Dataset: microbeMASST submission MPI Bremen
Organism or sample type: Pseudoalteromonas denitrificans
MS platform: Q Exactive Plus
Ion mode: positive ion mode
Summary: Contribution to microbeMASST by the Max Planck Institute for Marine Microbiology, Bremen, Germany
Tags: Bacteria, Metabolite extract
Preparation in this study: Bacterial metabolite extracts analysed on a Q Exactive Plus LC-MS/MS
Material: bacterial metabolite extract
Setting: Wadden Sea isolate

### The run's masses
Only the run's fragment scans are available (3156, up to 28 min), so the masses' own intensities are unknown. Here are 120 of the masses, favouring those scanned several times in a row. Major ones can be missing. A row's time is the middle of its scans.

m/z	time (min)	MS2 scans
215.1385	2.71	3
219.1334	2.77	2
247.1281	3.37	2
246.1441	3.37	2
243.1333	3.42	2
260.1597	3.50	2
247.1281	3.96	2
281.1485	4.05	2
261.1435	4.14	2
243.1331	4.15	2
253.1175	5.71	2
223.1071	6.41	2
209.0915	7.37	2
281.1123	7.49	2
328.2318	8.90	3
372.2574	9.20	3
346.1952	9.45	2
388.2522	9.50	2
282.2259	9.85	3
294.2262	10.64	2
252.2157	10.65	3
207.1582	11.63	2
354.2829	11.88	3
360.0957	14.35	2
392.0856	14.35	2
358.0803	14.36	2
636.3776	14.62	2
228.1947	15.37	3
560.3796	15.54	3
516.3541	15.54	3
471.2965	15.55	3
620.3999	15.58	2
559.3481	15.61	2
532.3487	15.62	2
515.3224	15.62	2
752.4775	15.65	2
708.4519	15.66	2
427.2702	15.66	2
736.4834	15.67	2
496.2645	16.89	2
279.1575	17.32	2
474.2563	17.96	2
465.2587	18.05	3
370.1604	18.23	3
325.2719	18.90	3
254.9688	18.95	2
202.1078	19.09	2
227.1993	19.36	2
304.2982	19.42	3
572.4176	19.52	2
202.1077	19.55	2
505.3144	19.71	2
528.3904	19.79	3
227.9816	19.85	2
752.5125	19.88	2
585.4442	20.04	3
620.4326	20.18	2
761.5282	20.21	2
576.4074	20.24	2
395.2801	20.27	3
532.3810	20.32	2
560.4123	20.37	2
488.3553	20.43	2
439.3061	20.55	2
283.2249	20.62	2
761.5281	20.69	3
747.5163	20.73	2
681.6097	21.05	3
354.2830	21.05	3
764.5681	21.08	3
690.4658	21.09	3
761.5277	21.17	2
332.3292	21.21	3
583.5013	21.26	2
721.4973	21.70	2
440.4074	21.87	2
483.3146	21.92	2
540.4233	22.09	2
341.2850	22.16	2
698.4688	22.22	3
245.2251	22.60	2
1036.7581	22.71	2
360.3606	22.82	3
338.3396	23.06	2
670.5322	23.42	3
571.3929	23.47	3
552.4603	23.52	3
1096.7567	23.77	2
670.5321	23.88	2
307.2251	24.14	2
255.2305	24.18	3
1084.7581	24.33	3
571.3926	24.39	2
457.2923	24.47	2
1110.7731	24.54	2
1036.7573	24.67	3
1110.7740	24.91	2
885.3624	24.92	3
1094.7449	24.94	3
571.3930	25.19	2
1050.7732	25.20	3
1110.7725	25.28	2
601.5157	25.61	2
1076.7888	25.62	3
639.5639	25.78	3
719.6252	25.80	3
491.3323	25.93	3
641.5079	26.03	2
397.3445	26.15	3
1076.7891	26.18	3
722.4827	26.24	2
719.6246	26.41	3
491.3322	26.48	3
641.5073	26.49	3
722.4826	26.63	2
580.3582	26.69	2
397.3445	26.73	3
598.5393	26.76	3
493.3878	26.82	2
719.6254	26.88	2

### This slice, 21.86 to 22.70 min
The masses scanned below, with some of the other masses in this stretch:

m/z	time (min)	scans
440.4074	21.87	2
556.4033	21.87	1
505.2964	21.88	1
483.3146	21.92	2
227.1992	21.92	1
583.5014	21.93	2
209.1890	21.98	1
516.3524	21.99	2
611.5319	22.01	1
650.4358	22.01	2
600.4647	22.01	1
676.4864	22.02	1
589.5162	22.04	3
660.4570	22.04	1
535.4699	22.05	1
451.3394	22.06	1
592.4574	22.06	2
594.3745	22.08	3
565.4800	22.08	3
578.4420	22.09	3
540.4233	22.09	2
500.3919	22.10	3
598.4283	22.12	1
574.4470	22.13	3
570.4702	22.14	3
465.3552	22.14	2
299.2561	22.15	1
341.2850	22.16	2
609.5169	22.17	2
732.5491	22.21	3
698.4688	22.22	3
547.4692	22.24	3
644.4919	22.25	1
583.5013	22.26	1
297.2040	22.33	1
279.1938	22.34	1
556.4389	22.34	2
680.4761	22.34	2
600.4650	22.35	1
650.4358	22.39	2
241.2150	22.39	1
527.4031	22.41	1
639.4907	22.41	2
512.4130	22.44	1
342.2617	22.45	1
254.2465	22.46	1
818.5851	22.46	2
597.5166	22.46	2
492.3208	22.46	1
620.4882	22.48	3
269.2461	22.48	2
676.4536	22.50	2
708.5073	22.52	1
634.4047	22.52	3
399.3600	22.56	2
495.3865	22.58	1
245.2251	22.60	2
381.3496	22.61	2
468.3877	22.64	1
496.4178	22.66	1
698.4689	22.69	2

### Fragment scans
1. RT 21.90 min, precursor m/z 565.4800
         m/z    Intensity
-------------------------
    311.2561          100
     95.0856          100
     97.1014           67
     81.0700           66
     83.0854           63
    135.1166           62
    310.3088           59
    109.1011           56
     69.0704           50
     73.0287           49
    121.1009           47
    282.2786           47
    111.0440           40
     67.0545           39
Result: C35H65O5+; most likely C35H64O5 as [M+H]+. No structure assigned. Estimated probability 0.88. Class: Glycerolipids.
Peaks:
- 67.0545 = C5H7+
- 69.0704 = C5H9+
- 73.0287 = C3H5O2+
- 81.0700 = C6H9+
- 83.0854 = C6H11+
- 95.0856 = C7H11+
- 97.1014 = C7H13+
- 109.1011 = C8H13+
- 111.0440 = C6H7O2+
- 121.1009 = C9H13+
- 135.1166 = C10H15+
- 311.2561 = C19H35O3+

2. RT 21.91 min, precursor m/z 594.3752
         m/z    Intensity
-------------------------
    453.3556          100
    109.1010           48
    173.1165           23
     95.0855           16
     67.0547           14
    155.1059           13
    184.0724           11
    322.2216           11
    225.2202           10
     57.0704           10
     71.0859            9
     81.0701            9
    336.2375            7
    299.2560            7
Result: Ion formula C29H57NO9P+; adduct and structure open. Estimated probability 0.99. Class: Glycerophospholipids.
Peaks:
- 57.0704 = C4H9+
- 67.0547 = C5H7+
- 71.0859 = C5H11+
- 81.0701 = C6H9+
- 95.0855 = C7H11+
- 109.1010 = C8H13+
- 155.1059 = C9H15O2+
- 173.1165 = C9H17O3+
- 184.0724 = C5H15NO4P+
- 225.2202 = C15H29O+
- 322.2216 = C15H32NO6+
- 336.2375 = C16H34NO6+
- 453.3556 = C27H49O5+

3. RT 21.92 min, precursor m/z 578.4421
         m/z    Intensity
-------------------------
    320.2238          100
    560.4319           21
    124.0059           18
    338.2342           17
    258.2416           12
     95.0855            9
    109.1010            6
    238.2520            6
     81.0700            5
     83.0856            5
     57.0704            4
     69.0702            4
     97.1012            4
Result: C31H64NO6S+; most likely C31H63NO6S as [M+H]+. No structure assigned. Estimated probability 0.98. Class: Fatty Acyls.
Possible structures for C31H63NO6S [M+H]+ (probability):
- CCCCCCCCCCCCCC(O)C(=O)NC(CS(=O)(=O)O)C(O)CCCCCCCCCCCCC, p=0.12
- CC(C)CCCCCCCCCCC(O)C(=O)NC(CS(=O)(=O)O)C(O)CCCCCCCCCCC(C)C (in silico), p=0.08
- something else, p=0.80
Peaks:
- 57.0704 = C4H9+
- 69.0702 = C5H9+
- 81.0700 = C6H9+
- 83.0856 = C6H11+
- 95.0855 = C7H11+
- 97.1012 = C7H13+
- 109.1010 = C8H13+
- 124.0059 = C2H6NO3S+
- 238.2520 = C16H32N+
- 258.2416 = C15H32NO2+
- 320.2238 = C16H34NO3S+
- 338.2342 = C16H36NO4S+
- 560.4319 = C31H62NO5S+ loss of H2O

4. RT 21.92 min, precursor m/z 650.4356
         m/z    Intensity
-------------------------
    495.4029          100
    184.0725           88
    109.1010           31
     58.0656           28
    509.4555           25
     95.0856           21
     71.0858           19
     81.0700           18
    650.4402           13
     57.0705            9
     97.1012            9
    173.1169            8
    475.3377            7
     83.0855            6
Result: Tentatively CCCCCCCCCCCCCCCC(=O)OC(COC(=O)CCCCC)COP(=O)(O)OCCNC(=O)CCCCC or a related isomer (C33H64NO9P, [M+H]+). Estimated probability 0.51. Class: Glycerophospholipids.
Peaks:
- 57.0705 = C4H9+
- 58.0656 = C3H8N+
- 71.0858 = C5H11+
- 81.0700 = C6H9+
- 83.0855 = C6H11+
- 95.0856 = C7H11+
- 97.1012 = C7H13+
- 109.1010 = C8H13+
- 173.1169 = C9H17O3+
- 184.0725 = C5H15NO4P+
- 495.4029 = C30H55O5+
- 509.4555 = C32H61O4+
- 650.4402 = precursor

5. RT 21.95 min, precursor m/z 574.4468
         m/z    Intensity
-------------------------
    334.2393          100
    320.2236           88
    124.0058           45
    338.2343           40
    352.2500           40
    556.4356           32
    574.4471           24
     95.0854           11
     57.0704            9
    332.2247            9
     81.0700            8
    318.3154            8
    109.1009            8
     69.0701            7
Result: Ion formula C32H64NO5S+; adduct and structure open. Estimated probability 0.97. Class: Fatty Acyls.
Peaks:
- 57.0704 = C4H9+
- 69.0701 = C5H9+
- 81.0700 = C6H9+
- 95.0854 = C7H11+
- 109.1009 = C8H13+
- 124.0058 = C2H6NO3S+
- 318.3154 = C22H40N+
- 320.2236 = C16H34NO3S+
- 332.2247 = C17H34NO3S+
- 334.2393 = C17H36NO3S+
- 338.2343 = C16H36NO4S+
- 352.2500 = C17H38NO4S+
- 574.4471 = precursor

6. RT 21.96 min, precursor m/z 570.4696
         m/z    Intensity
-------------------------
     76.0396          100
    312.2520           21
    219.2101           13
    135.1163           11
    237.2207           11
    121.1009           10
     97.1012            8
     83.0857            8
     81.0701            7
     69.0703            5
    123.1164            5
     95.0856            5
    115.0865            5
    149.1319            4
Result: C33H64NO6+; most likely C33H63NO6 as [M+H]+. No structure assigned. Estimated probability 0.80. Class: Carboxylic acids and derivatives.
Peaks:
- 69.0703 = C5H9+
- 76.0396 = C2H6NO2+
- 81.0701 = C6H9+
- 83.0857 = C6H11+
- 95.0856 = C7H11+
- 97.1012 = C7H13+
- 121.1009 = C9H13+
- 123.1164 = C9H15+
- 135.1163 = C10H15+
- 149.1319 = C11H17+
- 219.2101 = C16H27+
- 237.2207 = C16H29O+
- 312.2520 = C18H34NO3+

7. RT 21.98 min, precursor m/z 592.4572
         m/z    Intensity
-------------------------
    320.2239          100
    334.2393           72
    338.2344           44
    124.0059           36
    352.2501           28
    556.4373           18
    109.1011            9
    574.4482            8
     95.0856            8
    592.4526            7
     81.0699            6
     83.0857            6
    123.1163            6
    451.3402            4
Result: C32H66NO6S+; most likely C32H65NO6S as [M+H]+. No structure assigned. Estimated probability 0.92. Class: Fatty Acyls.
Possible structures for C32H65NO6S [M+H]+ (probability):
- CC(C)CCCCCCCCCCCC(O)C(CS(=O)(=O)O)NC(=O)C(O)CCCCCCCCCCC(C)C, p=0.23
- CCCCCCCCCCCCCCC(O)C(CS(=O)(=O)O)NC(=O)C(O)CCCCCCCCCCCCC, p=0.03
- something else, p=0.74
Peaks:
- 81.0699 = C6H9+
- 83.0857 = C6H11+
- 95.0856 = C7H11+
- 109.1011 = C8H13+
- 123.1163 = C9H15+
- 124.0059 = C2H6NO3S+
- 320.2239 = C16H34NO3S+
- 334.2393 = C17H36NO3S+
- 338.2344 = C16H36NO4S+
- 352.2501 = C17H38NO4S+
- 556.4373 = C32H62NO4S+ loss of 2 H2O
- 574.4482 = C32H64NO5S+ loss of H2O
- 592.4526 = precursor

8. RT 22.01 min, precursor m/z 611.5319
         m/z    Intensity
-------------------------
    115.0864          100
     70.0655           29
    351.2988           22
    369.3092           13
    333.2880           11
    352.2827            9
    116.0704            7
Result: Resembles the [M+H]+ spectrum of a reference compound (CCCCCCCCCCCCCCC(=O)OC(CCCCCCC)CCCCCCC(=O)NC(CCCN)C(=O)O, m/z 597.5201); the precursor differs by +CH2. Ion C36H71N2O5+, neutral C36H70N2O5. Probably one more CH2 (methylated form or homolog); the site is not known. The formula is firmer than the structure.
Peaks:
- 70.0655 = C4H8N+
- 115.0864 = C5H11N2O+
- 116.0704 = C5H10NO2+
- 333.2880 = C21H37N2O+
- 351.2988 = C21H39N2O2+
- 352.2827 = C21H38NO3+
- 369.3092 = C21H41N2O3+

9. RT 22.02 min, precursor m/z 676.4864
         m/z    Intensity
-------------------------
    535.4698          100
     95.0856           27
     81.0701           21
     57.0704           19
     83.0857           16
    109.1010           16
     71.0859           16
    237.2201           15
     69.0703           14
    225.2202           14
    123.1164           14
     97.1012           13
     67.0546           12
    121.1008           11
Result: phosphatidylethanolamine; PE 31:1; C36H70NO8P; [M+H]+. Sum composition; the individual chains are not resolved.
Peaks:
- 57.0704 = C4H9+
- 67.0546 = C5H7+
- 69.0703 = C5H9+
- 71.0859 = C5H11+
- 81.0701 = C6H9+
- 83.0857 = C6H11+
- 95.0856 = C7H11+
- 97.1012 = C7H13+
- 109.1010 = C8H13+
- 121.1008 = C9H13+
- 123.1164 = C9H15+
- 225.2202 = C15H29O+
- 237.2201 = C16H29O+
- 535.4698 = C34H63O4+

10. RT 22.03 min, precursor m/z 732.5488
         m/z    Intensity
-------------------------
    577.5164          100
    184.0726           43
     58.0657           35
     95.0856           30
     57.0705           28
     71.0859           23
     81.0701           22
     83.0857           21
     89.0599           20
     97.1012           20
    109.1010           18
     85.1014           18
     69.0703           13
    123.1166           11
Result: C40H79NO8P+; most likely C40H78NO8P as [M+H]+. No structure assigned. Estimated probability 0.99. Class: Glycerophospholipids.
Possible structures for C40H78NO8P [M+H]+ (probability):
- PE-NMe(18:0/16:1(9Z)), CCCCCCC=CCCCCCCCC(=O)OC(COC(=O)CCCCCCCCCCCCCCCCC)COP(=O)(O)OCCNC, p=0.19
- PE-NMe(16:1(9Z)/18:0), CCCCCCC=CCCCCCCCC(=O)OCC(COP(=O)(O)OCCNC)OC(=O)CCCCCCCCCCCCCCCCC, p=0.16
- something else, p=0.65
Peaks:
- 57.0705 = C4H9+
- 58.0657 = C3H8N+
- 69.0703 = C5H9+
- 71.0859 = C5H11+
- 81.0701 = C6H9+
- 83.0857 = C6H11+
- 85.1014 = C6H13+
- 95.0856 = C7H11+
- 97.1012 = C7H13+
- 109.1010 = C8H13+
- 123.1166 = C9H15+
- 184.0726 = C5H15NO4P+
- 577.5164 = C37H69O4+

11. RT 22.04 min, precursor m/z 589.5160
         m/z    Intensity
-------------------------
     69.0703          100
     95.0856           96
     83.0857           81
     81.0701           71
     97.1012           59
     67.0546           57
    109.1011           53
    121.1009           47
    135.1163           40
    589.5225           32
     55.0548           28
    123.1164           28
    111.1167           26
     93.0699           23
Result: C38H69O4+; most likely C38H70O5 as [M+H-H2O]+. No structure assigned. Estimated probability 0.88. Class: Glycerolipids.
Peaks:
- 55.0548 = C4H7+
- 67.0546 = C5H7+
- 69.0703 = C5H9+
- 81.0701 = C6H9+
- 83.0857 = C6H11+
- 93.0699 = C7H9+
- 95.0856 = C7H11+
- 97.1012 = C7H13+
- 109.1011 = C8H13+
- 111.1167 = C8H15+
- 121.1009 = C9H13+
- 123.1164 = C9H15+
- 135.1163 = C10H15+
- 589.5225 = precursor

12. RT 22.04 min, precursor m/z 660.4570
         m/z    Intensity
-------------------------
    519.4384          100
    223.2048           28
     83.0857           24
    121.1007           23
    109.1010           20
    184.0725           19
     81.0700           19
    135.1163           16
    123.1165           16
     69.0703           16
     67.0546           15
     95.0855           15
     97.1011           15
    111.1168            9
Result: Ion formula C35H67NO8P+; adduct and structure open. Estimated probability 0.99. Class: Glycerophospholipids.
Peaks:
- 67.0546 = C5H7+
- 69.0703 = C5H9+
- 81.0700 = C6H9+
- 83.0857 = C6H11+
- 95.0855 = C7H11+
- 97.1011 = C7H13+
- 109.1010 = C8H13+
- 111.1168 = C8H15+
- 121.1007 = C9H13+
- 123.1165 = C9H15+
- 135.1163 = C10H15+
- 184.0725 = C5H15NO4P+
- 223.2048 = C15H27O+
- 519.4384 = C33H59O4+

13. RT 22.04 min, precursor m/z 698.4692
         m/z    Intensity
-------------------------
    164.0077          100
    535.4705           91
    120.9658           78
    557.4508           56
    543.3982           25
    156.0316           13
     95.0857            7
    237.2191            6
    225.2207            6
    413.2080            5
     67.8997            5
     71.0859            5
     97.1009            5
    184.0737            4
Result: C36H70NNaO8P+; most likely C36H70NO8P as [M+Na]+. No structure assigned. Estimated probability 0.98. Class: Glycerophospholipids.
Peaks:
- 71.0859 = C5H11+
- 95.0857 = C7H11+
- 97.1009 = C7H13+
- 164.0077 = C2H8NNaO4P+
- 225.2207 = C15H29O+
- 237.2191 = C14H30NaO+
- 557.4508 = C34H62NaO4+

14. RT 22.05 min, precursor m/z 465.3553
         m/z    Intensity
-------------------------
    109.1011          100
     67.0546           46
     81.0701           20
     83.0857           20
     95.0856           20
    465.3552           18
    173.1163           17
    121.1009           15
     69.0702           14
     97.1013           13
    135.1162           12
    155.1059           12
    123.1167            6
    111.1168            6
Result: Ion formula C28H49O5+; adduct and structure open. Possibly formed in the source. Estimated probability 0.96.
Peaks:
- 67.0546 = C5H7+
- 69.0702 = C5H9+
- 81.0701 = C6H9+
- 83.0857 = C6H11+
- 95.0856 = C7H11+
- 97.1013 = C7H13+
- 109.1011 = C8H13+
- 111.1168 = C8H15+
- 121.1009 = C9H13+
- 123.1167 = C9H15+
- 135.1162 = C10H15+
- 155.1059 = C9H15O2+
- 173.1163 = C9H17O3+
- 465.3552 = precursor

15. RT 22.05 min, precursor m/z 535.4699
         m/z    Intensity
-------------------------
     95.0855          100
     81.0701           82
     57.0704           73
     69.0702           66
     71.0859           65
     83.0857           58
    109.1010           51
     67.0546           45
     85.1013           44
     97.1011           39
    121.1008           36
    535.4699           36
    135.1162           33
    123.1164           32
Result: Ion formula C34H63O4+; adduct and structure open. Estimated probability 1.00. Class: Glycerolipids.
Peaks:
- 57.0704 = C4H9+
- 67.0546 = C5H7+
- 69.0702 = C5H9+
- 71.0859 = C5H11+
- 81.0701 = C6H9+
- 83.0857 = C6H11+
- 85.1013 = C6H13+
- 95.0855 = C7H11+
- 97.1011 = C7H13+
- 109.1010 = C8H13+
- 121.1008 = C9H13+
- 123.1164 = C9H15+
- 135.1162 = C10H15+
- 535.4699 = precursor

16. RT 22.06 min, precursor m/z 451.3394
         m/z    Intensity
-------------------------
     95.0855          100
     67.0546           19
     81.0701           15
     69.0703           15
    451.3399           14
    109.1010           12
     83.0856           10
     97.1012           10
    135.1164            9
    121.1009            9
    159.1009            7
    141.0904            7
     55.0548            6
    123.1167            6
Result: Ion formula C27H47O5+; adduct and structure open. Possibly formed in the source. Estimated probability 0.96.
Peaks:
- 55.0548 = C4H7+
- 67.0546 = C5H7+
- 69.0703 = C5H9+
- 81.0701 = C6H9+
- 83.0856 = C6H11+
- 95.0855 = C7H11+
- 97.1012 = C7H13+
- 109.1010 = C8H13+
- 121.1009 = C9H13+
- 123.1167 = C9H15+
- 135.1164 = C10H15+
- 141.0904 = C8H13O2+
- 159.1009 = C8H15O3+
- 451.3399 = precursor

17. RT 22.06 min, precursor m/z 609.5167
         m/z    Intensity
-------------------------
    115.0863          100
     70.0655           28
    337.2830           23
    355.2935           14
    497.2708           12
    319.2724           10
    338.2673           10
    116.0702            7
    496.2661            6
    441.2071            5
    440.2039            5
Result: C36H69N2O5+; most likely C36H68N2O5 as [M+H]+. No structure assigned. Estimated probability 0.94. Class: Carboxylic acids and derivatives.
Possible structures for C36H68N2O5 [M+H]+ (probability):
- CCCCCCC=CCCCCCCCC(=O)OC(CCCCCCC)CCCCCCC(=O)NC(CCCN)C(=O)O, p=0.15
- CCCCCC=CCCCCCCCC(=O)OC(CCCCCCCC)CCCCCCC(=O)NC(CCCN)C(=O)O, p=0.04
- CCCCCCC=CCCCCCCCC(=O)OC(CCCCCCCCCCCC)CC(=O)NC(CCCN)C(=O)O (in silico), p=0.04
- CCCCCCC=CCCCCCCCC(=O)OC(CCCCCCCC)CCCCCC(=O)NC(CCCN)C(=O)O (in silico), p=0.03
- something else, p=0.74
Peaks:
- 70.0655 = C4H8N+
- 115.0863 = C5H11N2O+
- 116.0702 = C5H10NO2+
- 319.2724 = C20H35N2O+
- 337.2830 = C20H37N2O2+
- 338.2673 = C20H36NO3+
- 355.2935 = C20H39N2O3+

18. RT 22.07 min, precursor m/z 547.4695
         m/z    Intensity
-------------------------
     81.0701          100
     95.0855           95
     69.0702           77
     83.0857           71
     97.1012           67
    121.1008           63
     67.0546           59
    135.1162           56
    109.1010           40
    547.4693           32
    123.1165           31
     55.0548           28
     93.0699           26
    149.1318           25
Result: Ion formula C35H63O4+; adduct and structure open. Estimated probability 0.99. Class: Glycerolipids.
Peaks:
- 55.0548 = C4H7+
- 67.0546 = C5H7+
- 69.0702 = C5H9+
- 81.0701 = C6H9+
- 83.0857 = C6H11+
- 93.0699 = C7H9+
- 95.0855 = C7H11+
- 97.1012 = C7H13+
- 109.1010 = C8H13+
- 121.1008 = C9H13+
- 123.1165 = C9H15+
- 135.1162 = C10H15+
- 149.1318 = C11H17+
- 547.4693 = precursor

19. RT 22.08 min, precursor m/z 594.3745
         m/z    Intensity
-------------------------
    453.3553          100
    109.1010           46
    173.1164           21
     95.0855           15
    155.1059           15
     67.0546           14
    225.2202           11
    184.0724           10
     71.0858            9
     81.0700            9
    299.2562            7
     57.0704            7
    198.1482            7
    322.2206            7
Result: Ion formula C29H57NO9P+; adduct and structure open. Estimated probability 0.99. Class: Glycerophospholipids.
Peaks:
- 57.0704 = C4H9+
- 67.0546 = C5H7+
- 71.0858 = C5H11+
- 81.0700 = C6H9+
- 95.0855 = C7H11+
- 109.1010 = C8H13+
- 155.1059 = C9H15O2+
- 173.1164 = C9H17O3+
- 184.0724 = C5H15NO4P+
- 198.1482 = C11H20NO2+
- 225.2202 = C15H29O+
- 299.2562 = C18H35O3+
- 322.2206 = C15H32NO6+
- 453.3553 = C27H49O5+

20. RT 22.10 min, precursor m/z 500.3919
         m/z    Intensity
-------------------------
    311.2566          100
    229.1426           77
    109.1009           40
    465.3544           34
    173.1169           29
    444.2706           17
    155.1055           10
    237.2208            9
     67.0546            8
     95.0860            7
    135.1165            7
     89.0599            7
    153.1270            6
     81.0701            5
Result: C28H54NO6+; most likely C28H50O6 as [M+NH4]+. No structure assigned. Estimated probability 0.95. Class: Glycerolipids.
Peaks:
- 67.0546 = C5H7+
- 81.0701 = C6H9+
- 95.0860 = C7H11+
- 109.1009 = C8H13+
- 135.1165 = C10H15+
- 153.1270 = C10H17O+
- 155.1055 = C9H15O2+
- 173.1169 = C9H17O3+
- 229.1426 = C12H21O4+
- 237.2208 = C16H29O+
- 311.2566 = C19H35O3+

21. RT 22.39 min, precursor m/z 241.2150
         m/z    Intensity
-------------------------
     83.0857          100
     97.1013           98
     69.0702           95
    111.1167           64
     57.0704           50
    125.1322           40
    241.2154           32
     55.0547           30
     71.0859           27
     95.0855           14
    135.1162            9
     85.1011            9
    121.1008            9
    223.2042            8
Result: Ion formula C15H29O2+; adduct and structure open. Estimated probability 1.00.
Peaks:
- 55.0547 = C4H7+
- 57.0704 = C4H9+
- 69.0702 = C5H9+
- 71.0859 = C5H11+
- 83.0857 = C6H11+
- 85.1011 = C6H13+
- 95.0855 = C7H11+
- 97.1013 = C7H13+
- 111.1167 = C8H15+
- 121.1008 = C9H13+
- 125.1322 = C9H17+
- 223.2042 = C15H27O+ loss of H2O
- 241.2154 = precursor

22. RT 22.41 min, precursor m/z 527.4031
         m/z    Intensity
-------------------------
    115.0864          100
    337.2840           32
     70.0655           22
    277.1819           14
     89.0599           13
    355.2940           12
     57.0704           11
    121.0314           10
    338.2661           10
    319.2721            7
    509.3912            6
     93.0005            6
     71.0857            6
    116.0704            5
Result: C29H55N2O6+; most likely C29H54N2O6 as [M+H]+. No structure assigned. Estimated probability 0.95. Class: Carboxylic acids and derivatives.
Peaks:
- 57.0704 = C4H9+
- 70.0655 = C4H8N+
- 71.0857 = C5H11+
- 115.0864 = C5H11N2O+
- 116.0704 = C5H10NO2+
- 277.1819 = C20H23N+•
- 337.2840 = C20H37N2O2+
- 355.2940 = C20H39N2O3+

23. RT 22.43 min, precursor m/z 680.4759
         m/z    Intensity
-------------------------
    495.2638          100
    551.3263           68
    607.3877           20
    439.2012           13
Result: [M+NH4]+ of C42H63O4P; best candidate, uncertain: Tris(2,4-di-tert-butylphenyl)phosphate, CC(C)(C)c1ccc(OP(=O)(Oc2ccc(C(C)(C)C)cc2C(C)(C)C)Oc2ccc(C(C)(C)C)cc2C(C)(C)C)c(C(C)(C)C)c1. Estimated probability 0.63. Class: Organic phosphoric acids and derivatives.
Possible structures for C42H63O4P [M+NH4]+ (probability):
- Tris(2,4-di-tert-butylphenyl)phosphate, CC(C)(C)c1ccc(OP(=O)(Oc2ccc(C(C)(C)C)cc2C(C)(C)C)Oc2ccc(C(C)(C)C)cc2C(C)(C)C)c(C(C)(C)C)c1, p=0.63
- something else, p=0.37
Peaks:
- 439.2012 = C26H32O4P+
- 495.2638 = C30H40O4P+
- 551.3263 = C34H48O4P+
- 607.3877 = C38H56O4P+ loss of C4H11N

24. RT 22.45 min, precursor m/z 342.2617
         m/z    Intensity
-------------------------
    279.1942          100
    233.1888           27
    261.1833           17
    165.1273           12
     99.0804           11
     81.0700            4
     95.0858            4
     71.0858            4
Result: Ion formula C19H36NO4+; adduct and structure open. Estimated probability 1.00.
Peaks:
- 71.0858 = C5H11+
- 81.0700 = C6H9+
- 95.0858 = C7H11+
- 99.0804 = C6H11O+
- 165.1273 = C11H17O+
- 233.1888 = C16H25O+
- 261.1833 = C17H25O2+
- 279.1942 = C17H27O3+

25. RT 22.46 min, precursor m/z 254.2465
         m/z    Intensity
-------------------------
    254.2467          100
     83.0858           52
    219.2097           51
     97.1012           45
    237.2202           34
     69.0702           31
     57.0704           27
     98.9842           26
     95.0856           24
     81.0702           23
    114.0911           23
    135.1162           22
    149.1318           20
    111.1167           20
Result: Ion formula C16H32NO+; adduct and structure open. Estimated probability 1.00. Class: Fatty Acyls.
Peaks:
- 57.0704 = C4H9+
- 69.0702 = C5H9+
- 81.0702 = C6H9+
- 83.0858 = C6H11+
- 95.0856 = C7H11+
- 97.1012 = C7H13+
- 111.1167 = C8H15+
- 114.0911 = C6H12NO+
- 135.1162 = C10H15+
- 219.2097 = C16H27+ loss of H2O + NH3
- 237.2202 = C16H29O+ loss of NH3
- 254.2467 = precursor

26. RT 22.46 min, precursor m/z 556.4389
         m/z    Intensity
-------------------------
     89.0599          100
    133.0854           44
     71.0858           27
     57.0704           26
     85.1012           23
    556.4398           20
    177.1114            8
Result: Likely Octaethylene glycol monododecyl ether, CCCCCCCCCCCCOCCOCCOCCOCCOCCOCCOCCOCCO or a close isomer (C28H58O9, [M+NH4]+). Estimated probability 0.74. Class: Organooxygen compounds.
Peaks:
- 57.0704 = C4H9+
- 71.0858 = C5H11+
- 85.1012 = C6H13+
- 89.0599 = C4H9O2+
- 133.0854 = C6H13O3+
- 177.1114 = C8H17O4+
- 556.4398 = precursor

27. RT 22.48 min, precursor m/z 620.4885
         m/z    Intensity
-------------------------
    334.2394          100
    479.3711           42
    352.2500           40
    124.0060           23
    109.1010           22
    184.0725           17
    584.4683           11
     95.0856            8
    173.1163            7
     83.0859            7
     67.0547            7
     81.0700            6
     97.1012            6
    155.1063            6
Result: Tentatively Sulfobacin A, CC(C)CCCCCCCCCCCC(O)CC(=O)NC(CS(=O)(=O)O)C(O)CCCCCCCCCCCC(C)C or a related isomer (C34H69NO6S, [M+H]+). Estimated probability 0.54. Class: Fatty Acyls.
Peaks:
- 67.0547 = C5H7+
- 81.0700 = C6H9+
- 83.0859 = C6H11+
- 95.0856 = C7H11+
- 97.1012 = C7H13+
- 109.1010 = C8H13+
- 124.0060 = C2H6NO3S+
- 155.1063 = C9H15O2+
- 173.1163 = C9H17O3+
- 334.2394 = C17H36NO3S+
- 352.2500 = C17H38NO4S+
- 584.4683 = C34H66NO4S+ loss of 2 H2O

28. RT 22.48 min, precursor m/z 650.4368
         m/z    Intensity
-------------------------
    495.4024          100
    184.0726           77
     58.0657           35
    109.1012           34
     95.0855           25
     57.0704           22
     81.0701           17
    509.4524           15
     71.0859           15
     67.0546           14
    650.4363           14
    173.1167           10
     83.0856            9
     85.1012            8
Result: Tentatively CCCCCCCCCCCCCCCC(=O)OC(COC(=O)CCCCC)COP(=O)(O)OCCNC(=O)CCCCC or a related isomer (C33H64NO9P, [M+H]+). Estimated probability 0.51. Class: Glycerophospholipids.
Peaks:
- 57.0704 = C4H9+
- 58.0657 = C3H8N+
- 67.0546 = C5H7+
- 71.0859 = C5H11+
- 81.0701 = C6H9+
- 83.0856 = C6H11+
- 85.1012 = C6H13+
- 95.0855 = C7H11+
- 109.1012 = C8H13+
- 173.1167 = C9H17O3+
- 184.0726 = C5H15NO4P+
- 495.4024 = C30H55O5+
- 650.4363 = precursor

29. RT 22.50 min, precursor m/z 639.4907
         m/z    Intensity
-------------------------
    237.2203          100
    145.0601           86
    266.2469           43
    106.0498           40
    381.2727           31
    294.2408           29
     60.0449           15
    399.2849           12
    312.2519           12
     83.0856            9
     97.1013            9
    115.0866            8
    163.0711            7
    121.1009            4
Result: C36H67N2O7+; most likely C36H66N2O7 as [M+H]+. No structure assigned. Estimated probability 1.00. Class: Carboxylic acids and derivatives.
Peaks:
- 60.0449 = C2H6NO+
- 83.0856 = C6H11+
- 97.1013 = C7H13+
- 106.0498 = C3H8NO3+
- 115.0866 = C5H11N2O+
- 121.1009 = C9H13+
- 145.0601 = C5H9N2O3+
- 163.0711 = C5H11N2O4+
- 237.2203 = C16H29O+
- 266.2469 = C17H32NO+
- 312.2519 = C18H34NO3+
- 381.2727 = C21H37N2O4+
- 399.2849 = C21H39N2O5+

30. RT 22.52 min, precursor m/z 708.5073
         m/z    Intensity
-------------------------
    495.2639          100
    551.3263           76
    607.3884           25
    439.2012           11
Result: Ranked ion formulas (unconfirmed): C44H71NO4P+ 0.09.

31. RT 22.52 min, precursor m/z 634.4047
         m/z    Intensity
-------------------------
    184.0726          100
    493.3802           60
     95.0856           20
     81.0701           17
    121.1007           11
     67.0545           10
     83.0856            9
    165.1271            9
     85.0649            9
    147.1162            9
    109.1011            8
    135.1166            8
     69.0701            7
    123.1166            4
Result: Ion formula C32H61NO9P+; adduct and structure open. Estimated probability 0.96. Class: Glycerophospholipids.
Peaks:
- 67.0545 = C5H7+
- 69.0701 = C5H9+
- 81.0701 = C6H9+
- 83.0856 = C6H11+
- 85.0649 = C5H9O+
- 95.0856 = C7H11+
- 109.1011 = C8H13+
- 121.1007 = C9H13+
- 123.1166 = C9H15+
- 135.1166 = C10H15+
- 147.1162 = C11H15+
- 165.1271 = C11H17O+
- 184.0726 = C5H15NO4P+
- 493.3802 = C30H54O3P+

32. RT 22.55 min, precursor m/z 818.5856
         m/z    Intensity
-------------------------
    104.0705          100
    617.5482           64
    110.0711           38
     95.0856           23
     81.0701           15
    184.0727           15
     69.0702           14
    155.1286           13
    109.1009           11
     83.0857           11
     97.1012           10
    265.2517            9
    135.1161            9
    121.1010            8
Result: Fragments with one fitting formula: 155.1286 C7H15N4+, 135.1161 C10H15+, 121.1010 C9H13+, 110.0711 C5H8N3+, 109.1009 C8H13+, 104.0705 C4H10NO2+, 97.1012 C7H13+, 95.0856 C7H11+, 83.0857 C6H11+, 81.0701 C6H9+, 69.0702 C5H9+.

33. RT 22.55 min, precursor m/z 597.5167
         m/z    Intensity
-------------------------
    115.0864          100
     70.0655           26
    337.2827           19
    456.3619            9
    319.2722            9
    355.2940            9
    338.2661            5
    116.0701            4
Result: C35H69N2O5+; most likely C35H68N2O5 as [M+H]+. No structure assigned. Estimated probability 0.98. Class: Carboxylic acids and derivatives.
Possible structures for C35H68N2O5 [M+H]+ (probability):
- CCCCCCCCCCCCC(CC(=O)NC(CCCN)C(=O)O)OC(=O)CCCCCCCCCCCC(C)C (in silico), p=0.10
- CC(C)CCCCCCCCCCCC(=O)OC(CCCCCCCCCC(C)C)CC(=O)NC(CCCN)C(=O)O (in silico), p=0.05
- CCCCCCCCCCCCCCC(=O)OC(CCCCCCC)CCCCCCC(=O)NC(CCCN)C(=O)O, p=0.03
- 5-amino-2-(9-undecanoyloxynonadecanoylamino)pentanoic acid, CCCCCCCCCCC(=O)OC(CCCCCCCCCC)CCCCCCCC(=O)NC(CCCN)C(=O)O, p=0.03
- something else, p=0.79
Peaks:
- 70.0655 = C4H8N+
- 115.0864 = C5H11N2O+
- 116.0701 = C5H10NO2+
- 355.2940 = C20H39N2O3+

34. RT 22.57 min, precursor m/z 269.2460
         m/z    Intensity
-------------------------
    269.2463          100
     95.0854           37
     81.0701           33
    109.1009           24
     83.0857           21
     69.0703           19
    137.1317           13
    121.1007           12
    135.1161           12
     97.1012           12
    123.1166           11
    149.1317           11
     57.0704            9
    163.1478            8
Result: Ion formula C17H33O2+; adduct and structure open. Estimated probability 1.00.
Peaks:
- 57.0704 = C4H9+
- 69.0703 = C5H9+
- 81.0701 = C6H9+
- 83.0857 = C6H11+
- 95.0854 = C7H11+
- 97.1012 = C7H13+
- 109.1009 = C8H13+
- 121.1007 = C9H13+
- 123.1166 = C9H15+
- 135.1161 = C10H15+
- 137.1317 = C10H17+
- 269.2463 = precursor

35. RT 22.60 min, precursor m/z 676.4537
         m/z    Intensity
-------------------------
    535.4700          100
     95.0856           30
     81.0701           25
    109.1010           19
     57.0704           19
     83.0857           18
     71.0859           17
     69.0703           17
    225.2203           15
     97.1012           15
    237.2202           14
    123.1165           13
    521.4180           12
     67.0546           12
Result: Ranked ion formulas (unconfirmed): C35H67NO9P+ 0.11. Fragments with one fitting formula: 123.1165 C9H15+, 109.1010 C8H13+, 97.1012 C7H13+, 95.0856 C7H11+, 83.0857 C6H11+, 81.0701 C6H9+, 71.0859 C5H11+, 69.0703 C5H9+, 67.0546 C5H7+, 57.0704 C4H9+.

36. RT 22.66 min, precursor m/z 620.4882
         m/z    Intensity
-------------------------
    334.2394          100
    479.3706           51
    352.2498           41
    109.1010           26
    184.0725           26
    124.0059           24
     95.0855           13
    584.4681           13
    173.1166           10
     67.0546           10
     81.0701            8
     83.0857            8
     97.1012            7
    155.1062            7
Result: Tentatively Sulfobacin A, CC(C)CCCCCCCCCCCC(O)CC(=O)NC(CS(=O)(=O)O)C(O)CCCCCCCCCCCC(C)C or a related isomer (C34H69NO6S, [M+H]+). Estimated probability 0.53. Class: Fatty Acyls.
Peaks:
- 67.0546 = C5H7+
- 81.0701 = C6H9+
- 83.0857 = C6H11+
- 95.0855 = C7H11+
- 97.1012 = C7H13+
- 109.1010 = C8H13+
- 124.0059 = C2H6NO3S+
- 155.1062 = C9H15O2+
- 173.1166 = C9H17O3+
- 334.2394 = C17H36NO3S+
- 352.2498 = C17H38NO4S+
- 584.4681 = C34H66NO4S+ loss of 2 H2O

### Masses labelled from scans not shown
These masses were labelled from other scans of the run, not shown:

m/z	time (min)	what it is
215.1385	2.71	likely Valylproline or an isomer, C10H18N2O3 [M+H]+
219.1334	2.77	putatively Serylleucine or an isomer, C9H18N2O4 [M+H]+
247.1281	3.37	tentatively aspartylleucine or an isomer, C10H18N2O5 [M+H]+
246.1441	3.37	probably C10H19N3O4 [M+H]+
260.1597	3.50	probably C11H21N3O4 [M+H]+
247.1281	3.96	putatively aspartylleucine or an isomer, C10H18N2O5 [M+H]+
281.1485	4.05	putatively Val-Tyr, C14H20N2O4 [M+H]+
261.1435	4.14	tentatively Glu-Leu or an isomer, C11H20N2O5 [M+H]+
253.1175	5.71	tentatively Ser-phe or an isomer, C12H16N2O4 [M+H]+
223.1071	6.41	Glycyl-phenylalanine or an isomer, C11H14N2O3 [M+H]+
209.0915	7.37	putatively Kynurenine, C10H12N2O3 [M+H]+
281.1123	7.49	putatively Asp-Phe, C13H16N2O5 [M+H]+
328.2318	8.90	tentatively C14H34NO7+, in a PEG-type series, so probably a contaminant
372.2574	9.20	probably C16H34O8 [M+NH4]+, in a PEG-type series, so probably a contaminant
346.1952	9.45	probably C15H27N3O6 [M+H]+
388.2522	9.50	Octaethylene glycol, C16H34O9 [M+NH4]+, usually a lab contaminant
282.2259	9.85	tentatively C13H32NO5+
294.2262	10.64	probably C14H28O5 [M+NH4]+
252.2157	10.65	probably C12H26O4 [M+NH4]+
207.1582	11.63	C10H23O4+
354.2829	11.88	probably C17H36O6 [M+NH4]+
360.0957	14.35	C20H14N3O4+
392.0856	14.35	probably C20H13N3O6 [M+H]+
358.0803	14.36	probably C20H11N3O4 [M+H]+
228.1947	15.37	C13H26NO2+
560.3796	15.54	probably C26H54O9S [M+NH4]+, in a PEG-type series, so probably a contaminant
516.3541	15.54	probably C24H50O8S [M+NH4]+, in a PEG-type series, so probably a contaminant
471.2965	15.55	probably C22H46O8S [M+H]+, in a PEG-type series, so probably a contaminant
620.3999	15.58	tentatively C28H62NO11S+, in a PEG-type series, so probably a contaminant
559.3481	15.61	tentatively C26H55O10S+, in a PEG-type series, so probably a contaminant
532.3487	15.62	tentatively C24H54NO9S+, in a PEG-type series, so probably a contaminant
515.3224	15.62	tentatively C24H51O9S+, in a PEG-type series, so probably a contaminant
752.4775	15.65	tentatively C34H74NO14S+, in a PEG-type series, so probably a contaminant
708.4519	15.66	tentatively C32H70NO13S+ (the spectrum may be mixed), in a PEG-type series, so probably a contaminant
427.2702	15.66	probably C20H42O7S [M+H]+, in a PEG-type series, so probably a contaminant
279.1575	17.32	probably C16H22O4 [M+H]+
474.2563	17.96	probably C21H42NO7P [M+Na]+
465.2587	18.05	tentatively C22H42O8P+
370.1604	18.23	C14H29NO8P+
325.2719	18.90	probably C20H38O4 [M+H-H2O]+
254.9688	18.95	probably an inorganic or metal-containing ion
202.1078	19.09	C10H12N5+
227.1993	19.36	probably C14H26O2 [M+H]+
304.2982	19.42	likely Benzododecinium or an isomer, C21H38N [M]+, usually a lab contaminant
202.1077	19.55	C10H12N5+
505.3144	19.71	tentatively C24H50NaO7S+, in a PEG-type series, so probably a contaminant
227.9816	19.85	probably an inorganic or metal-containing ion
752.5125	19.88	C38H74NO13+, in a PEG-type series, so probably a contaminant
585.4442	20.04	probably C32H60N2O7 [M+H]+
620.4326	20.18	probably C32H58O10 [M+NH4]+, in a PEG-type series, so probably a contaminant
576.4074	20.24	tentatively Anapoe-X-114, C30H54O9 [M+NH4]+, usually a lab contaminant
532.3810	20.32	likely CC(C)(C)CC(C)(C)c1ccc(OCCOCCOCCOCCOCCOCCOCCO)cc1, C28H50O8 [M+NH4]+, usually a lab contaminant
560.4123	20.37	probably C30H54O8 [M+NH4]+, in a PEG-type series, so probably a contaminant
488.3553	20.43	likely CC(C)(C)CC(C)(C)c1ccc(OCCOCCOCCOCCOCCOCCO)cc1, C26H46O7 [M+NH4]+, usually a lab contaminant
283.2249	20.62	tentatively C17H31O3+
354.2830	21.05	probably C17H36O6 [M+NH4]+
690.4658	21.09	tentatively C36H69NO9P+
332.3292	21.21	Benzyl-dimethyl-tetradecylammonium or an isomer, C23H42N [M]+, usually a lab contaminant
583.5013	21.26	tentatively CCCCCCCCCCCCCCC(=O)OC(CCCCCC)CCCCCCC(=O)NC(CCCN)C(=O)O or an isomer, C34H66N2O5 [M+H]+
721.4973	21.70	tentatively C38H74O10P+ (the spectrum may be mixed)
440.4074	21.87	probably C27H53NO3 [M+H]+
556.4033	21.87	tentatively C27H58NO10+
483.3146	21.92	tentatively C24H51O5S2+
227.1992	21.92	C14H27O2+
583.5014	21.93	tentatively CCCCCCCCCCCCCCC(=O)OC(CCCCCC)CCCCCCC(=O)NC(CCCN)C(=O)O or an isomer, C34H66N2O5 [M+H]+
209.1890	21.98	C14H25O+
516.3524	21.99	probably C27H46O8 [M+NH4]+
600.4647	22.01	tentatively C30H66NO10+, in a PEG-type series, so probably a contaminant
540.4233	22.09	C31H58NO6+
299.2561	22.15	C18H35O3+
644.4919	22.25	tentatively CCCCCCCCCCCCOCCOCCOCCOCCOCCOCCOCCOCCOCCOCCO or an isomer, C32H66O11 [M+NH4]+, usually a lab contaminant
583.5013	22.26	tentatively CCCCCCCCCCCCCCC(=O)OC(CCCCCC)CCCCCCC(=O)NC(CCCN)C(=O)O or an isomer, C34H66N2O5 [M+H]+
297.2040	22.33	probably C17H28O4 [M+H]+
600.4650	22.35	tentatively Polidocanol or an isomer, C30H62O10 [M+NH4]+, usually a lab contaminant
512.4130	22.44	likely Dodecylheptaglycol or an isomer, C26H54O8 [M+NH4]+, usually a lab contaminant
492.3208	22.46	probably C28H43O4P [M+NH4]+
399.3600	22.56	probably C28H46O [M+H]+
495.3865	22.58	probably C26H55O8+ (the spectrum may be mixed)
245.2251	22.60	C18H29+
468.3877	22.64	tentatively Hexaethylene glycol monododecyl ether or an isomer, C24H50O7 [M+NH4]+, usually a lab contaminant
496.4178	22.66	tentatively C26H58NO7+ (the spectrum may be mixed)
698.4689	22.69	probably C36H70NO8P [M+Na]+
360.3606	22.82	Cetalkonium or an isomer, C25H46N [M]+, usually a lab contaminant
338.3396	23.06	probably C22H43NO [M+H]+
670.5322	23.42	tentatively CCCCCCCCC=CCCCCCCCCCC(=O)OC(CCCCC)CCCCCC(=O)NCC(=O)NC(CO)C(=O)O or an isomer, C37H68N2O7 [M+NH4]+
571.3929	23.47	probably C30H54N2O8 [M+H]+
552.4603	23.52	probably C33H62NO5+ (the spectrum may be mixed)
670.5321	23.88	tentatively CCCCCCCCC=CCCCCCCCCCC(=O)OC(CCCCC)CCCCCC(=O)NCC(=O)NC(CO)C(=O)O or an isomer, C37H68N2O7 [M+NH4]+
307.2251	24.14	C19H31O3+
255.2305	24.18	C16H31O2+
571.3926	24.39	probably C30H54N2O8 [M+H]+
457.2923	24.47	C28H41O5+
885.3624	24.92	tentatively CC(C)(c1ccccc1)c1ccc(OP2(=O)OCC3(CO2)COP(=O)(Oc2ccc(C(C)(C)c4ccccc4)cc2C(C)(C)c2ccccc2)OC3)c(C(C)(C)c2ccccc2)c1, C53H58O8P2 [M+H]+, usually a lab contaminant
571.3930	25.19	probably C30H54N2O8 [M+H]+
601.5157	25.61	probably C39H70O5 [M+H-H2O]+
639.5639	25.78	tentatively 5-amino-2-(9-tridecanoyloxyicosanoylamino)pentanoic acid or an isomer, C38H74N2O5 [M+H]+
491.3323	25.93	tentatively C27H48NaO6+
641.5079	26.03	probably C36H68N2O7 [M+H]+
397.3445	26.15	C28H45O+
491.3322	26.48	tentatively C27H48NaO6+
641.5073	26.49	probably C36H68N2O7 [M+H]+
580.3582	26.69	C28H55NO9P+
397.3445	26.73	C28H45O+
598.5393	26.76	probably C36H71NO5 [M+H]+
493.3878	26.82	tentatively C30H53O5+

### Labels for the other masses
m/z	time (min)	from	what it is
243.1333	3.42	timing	probably [M+H-NH3]+ of the molecule that gives 260.1597 (C11H21N3O4)
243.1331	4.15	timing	probably [M+H-H2O]+ of the molecule that gives 261.1435 (tentatively Glu-Leu or an isomer)
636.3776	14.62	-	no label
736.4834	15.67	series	likely an ethoxylated polymer, one of a series 44.026 Da apart in neutral mass
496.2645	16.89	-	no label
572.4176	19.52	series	likely an ethoxylated polymer, one of a series 44.026 Da apart in neutral mass
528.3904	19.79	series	likely an ethoxylated polymer, one of a series 44.026 Da apart in neutral mass
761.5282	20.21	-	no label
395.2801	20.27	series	likely an ethoxylated polymer, one of a series 44.026 Da apart in neutral mass
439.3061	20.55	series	likely an ethoxylated polymer, one of a series 44.026 Da apart in neutral mass
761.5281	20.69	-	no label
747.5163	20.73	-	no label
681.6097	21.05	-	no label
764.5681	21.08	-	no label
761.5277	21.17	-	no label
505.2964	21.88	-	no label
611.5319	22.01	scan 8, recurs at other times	probably C36H70N2O5 [M+H]+ (perhaps background, or a peak's tail)
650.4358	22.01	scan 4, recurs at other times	tentatively CCCCCCCCCCCCCCCC(=O)OC(COC(=O)CCCCC)COP(=O)(O)OCCNC(=O)CCCCC or an isomer, C33H64NO9P [M+H]+ (perhaps background, or a peak's tail)
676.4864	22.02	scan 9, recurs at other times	PE 31:1, C36H70NO8P [M+H]+ (perhaps background, or a peak's tail)
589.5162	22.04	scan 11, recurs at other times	probably C38H70O5 [M+H-H2O]+ (perhaps background, or a peak's tail)
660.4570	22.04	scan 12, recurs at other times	C35H67NO8P+ (perhaps background, or a peak's tail)
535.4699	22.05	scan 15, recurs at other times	C34H63O4+ (perhaps background, or a peak's tail)
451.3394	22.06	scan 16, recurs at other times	C27H47O5+ (perhaps background, or a peak's tail)
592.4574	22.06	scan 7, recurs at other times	probably C32H65NO6S [M+H]+ (perhaps background, or a peak's tail)
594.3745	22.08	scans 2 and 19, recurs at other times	C29H57NO9P+ (perhaps background, or a peak's tail)
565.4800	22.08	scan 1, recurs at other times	probably C35H64O5 [M+H]+ (perhaps background, or a peak's tail)
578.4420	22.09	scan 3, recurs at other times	probably C31H63NO6S [M+H]+ (perhaps background, or a peak's tail)
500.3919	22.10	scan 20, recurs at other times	probably C28H50O6 [M+NH4]+ (perhaps background, or a peak's tail)
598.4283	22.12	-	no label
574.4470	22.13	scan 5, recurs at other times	C32H64NO5S+ (perhaps background, or a peak's tail)
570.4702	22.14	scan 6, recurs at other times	probably C33H63NO6 [M+H]+ (perhaps background, or a peak's tail)
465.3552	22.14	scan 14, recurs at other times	probably C28H49O5+ (perhaps background, or a peak's tail)
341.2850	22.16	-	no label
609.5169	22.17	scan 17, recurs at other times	probably C36H68N2O5 [M+H]+ (perhaps background, or a peak's tail)
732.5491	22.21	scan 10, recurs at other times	probably C40H78NO8P [M+H]+ (perhaps background, or a peak's tail)
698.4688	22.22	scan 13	probably C36H70NO8P [M+Na]+
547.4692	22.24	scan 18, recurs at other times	C35H63O4+ (perhaps background, or a peak's tail)
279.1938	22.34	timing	probably [M+H-H2O]+ of the molecule that gives 297.2040 (C17H28O4)
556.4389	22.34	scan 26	likely Octaethylene glycol monododecyl ether or an isomer, C28H58O9 [M+NH4]+, usually a lab contaminant
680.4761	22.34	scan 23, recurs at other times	tentatively Tris(2,4-di-tert-butylphenyl)phosphate, C42H63O4P [M+NH4]+, usually a lab contaminant (perhaps background, or a peak's tail)
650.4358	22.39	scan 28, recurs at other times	tentatively CCCCCCCCCCCCCCCC(=O)OC(COC(=O)CCCCC)COP(=O)(O)OCCNC(=O)CCCCC or an isomer, C33H64NO9P [M+H]+ (perhaps background, or a peak's tail)
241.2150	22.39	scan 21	C15H29O2+
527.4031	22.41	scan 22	probably C29H54N2O6 [M+H]+
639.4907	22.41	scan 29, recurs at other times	probably C36H66N2O7 [M+H]+ (perhaps background, or a peak's tail)
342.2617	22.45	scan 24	C19H36NO4+
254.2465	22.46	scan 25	C16H32NO+
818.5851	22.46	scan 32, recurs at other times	no label (perhaps background, or a peak's tail)
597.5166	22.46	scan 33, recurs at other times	probably C35H68N2O5 [M+H]+ (perhaps background, or a peak's tail)
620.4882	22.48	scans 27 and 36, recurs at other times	tentatively Sulfobacin A or an isomer, C34H69NO6S [M+H]+ (perhaps background, or a peak's tail)
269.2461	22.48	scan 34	C17H33O2+
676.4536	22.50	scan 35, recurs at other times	no label (perhaps background, or a peak's tail)
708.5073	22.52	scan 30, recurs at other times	no label (perhaps background, or a peak's tail)
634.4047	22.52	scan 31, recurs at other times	C32H61NO9P+ (perhaps background, or a peak's tail)
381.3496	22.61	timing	probably [M+H-H2O]+ of the molecule that gives 399.3600 (C28H46O)
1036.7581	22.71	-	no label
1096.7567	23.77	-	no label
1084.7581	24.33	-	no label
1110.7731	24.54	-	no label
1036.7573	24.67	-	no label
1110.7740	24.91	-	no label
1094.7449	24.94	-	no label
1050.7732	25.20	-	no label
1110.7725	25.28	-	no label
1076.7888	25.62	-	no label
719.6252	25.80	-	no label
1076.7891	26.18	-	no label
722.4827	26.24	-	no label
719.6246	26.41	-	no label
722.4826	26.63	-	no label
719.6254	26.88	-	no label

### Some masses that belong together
- At 3.50 min, 2 masses probably come from one molecule, C11H21N3O4: 260.1597 [M+H]+ and 243.1333 [M+H-NH3]+.
- At 4.14 min, 2 masses probably come from one molecule, tentatively Glu-Leu or an isomer (C11H20N2O5): 261.1435 [M+H]+ and 243.1331 [M+H-H2O]+.
- At 22.33 min, 2 masses probably come from one molecule, C17H28O4: 297.2040 [M+H]+ and 279.1938 [M+H-H2O]+.
- At 22.56 min, 2 masses probably come from one molecule, C28H46O: 399.3600 [M+H]+ and 381.3496 [M+H-H2O]+.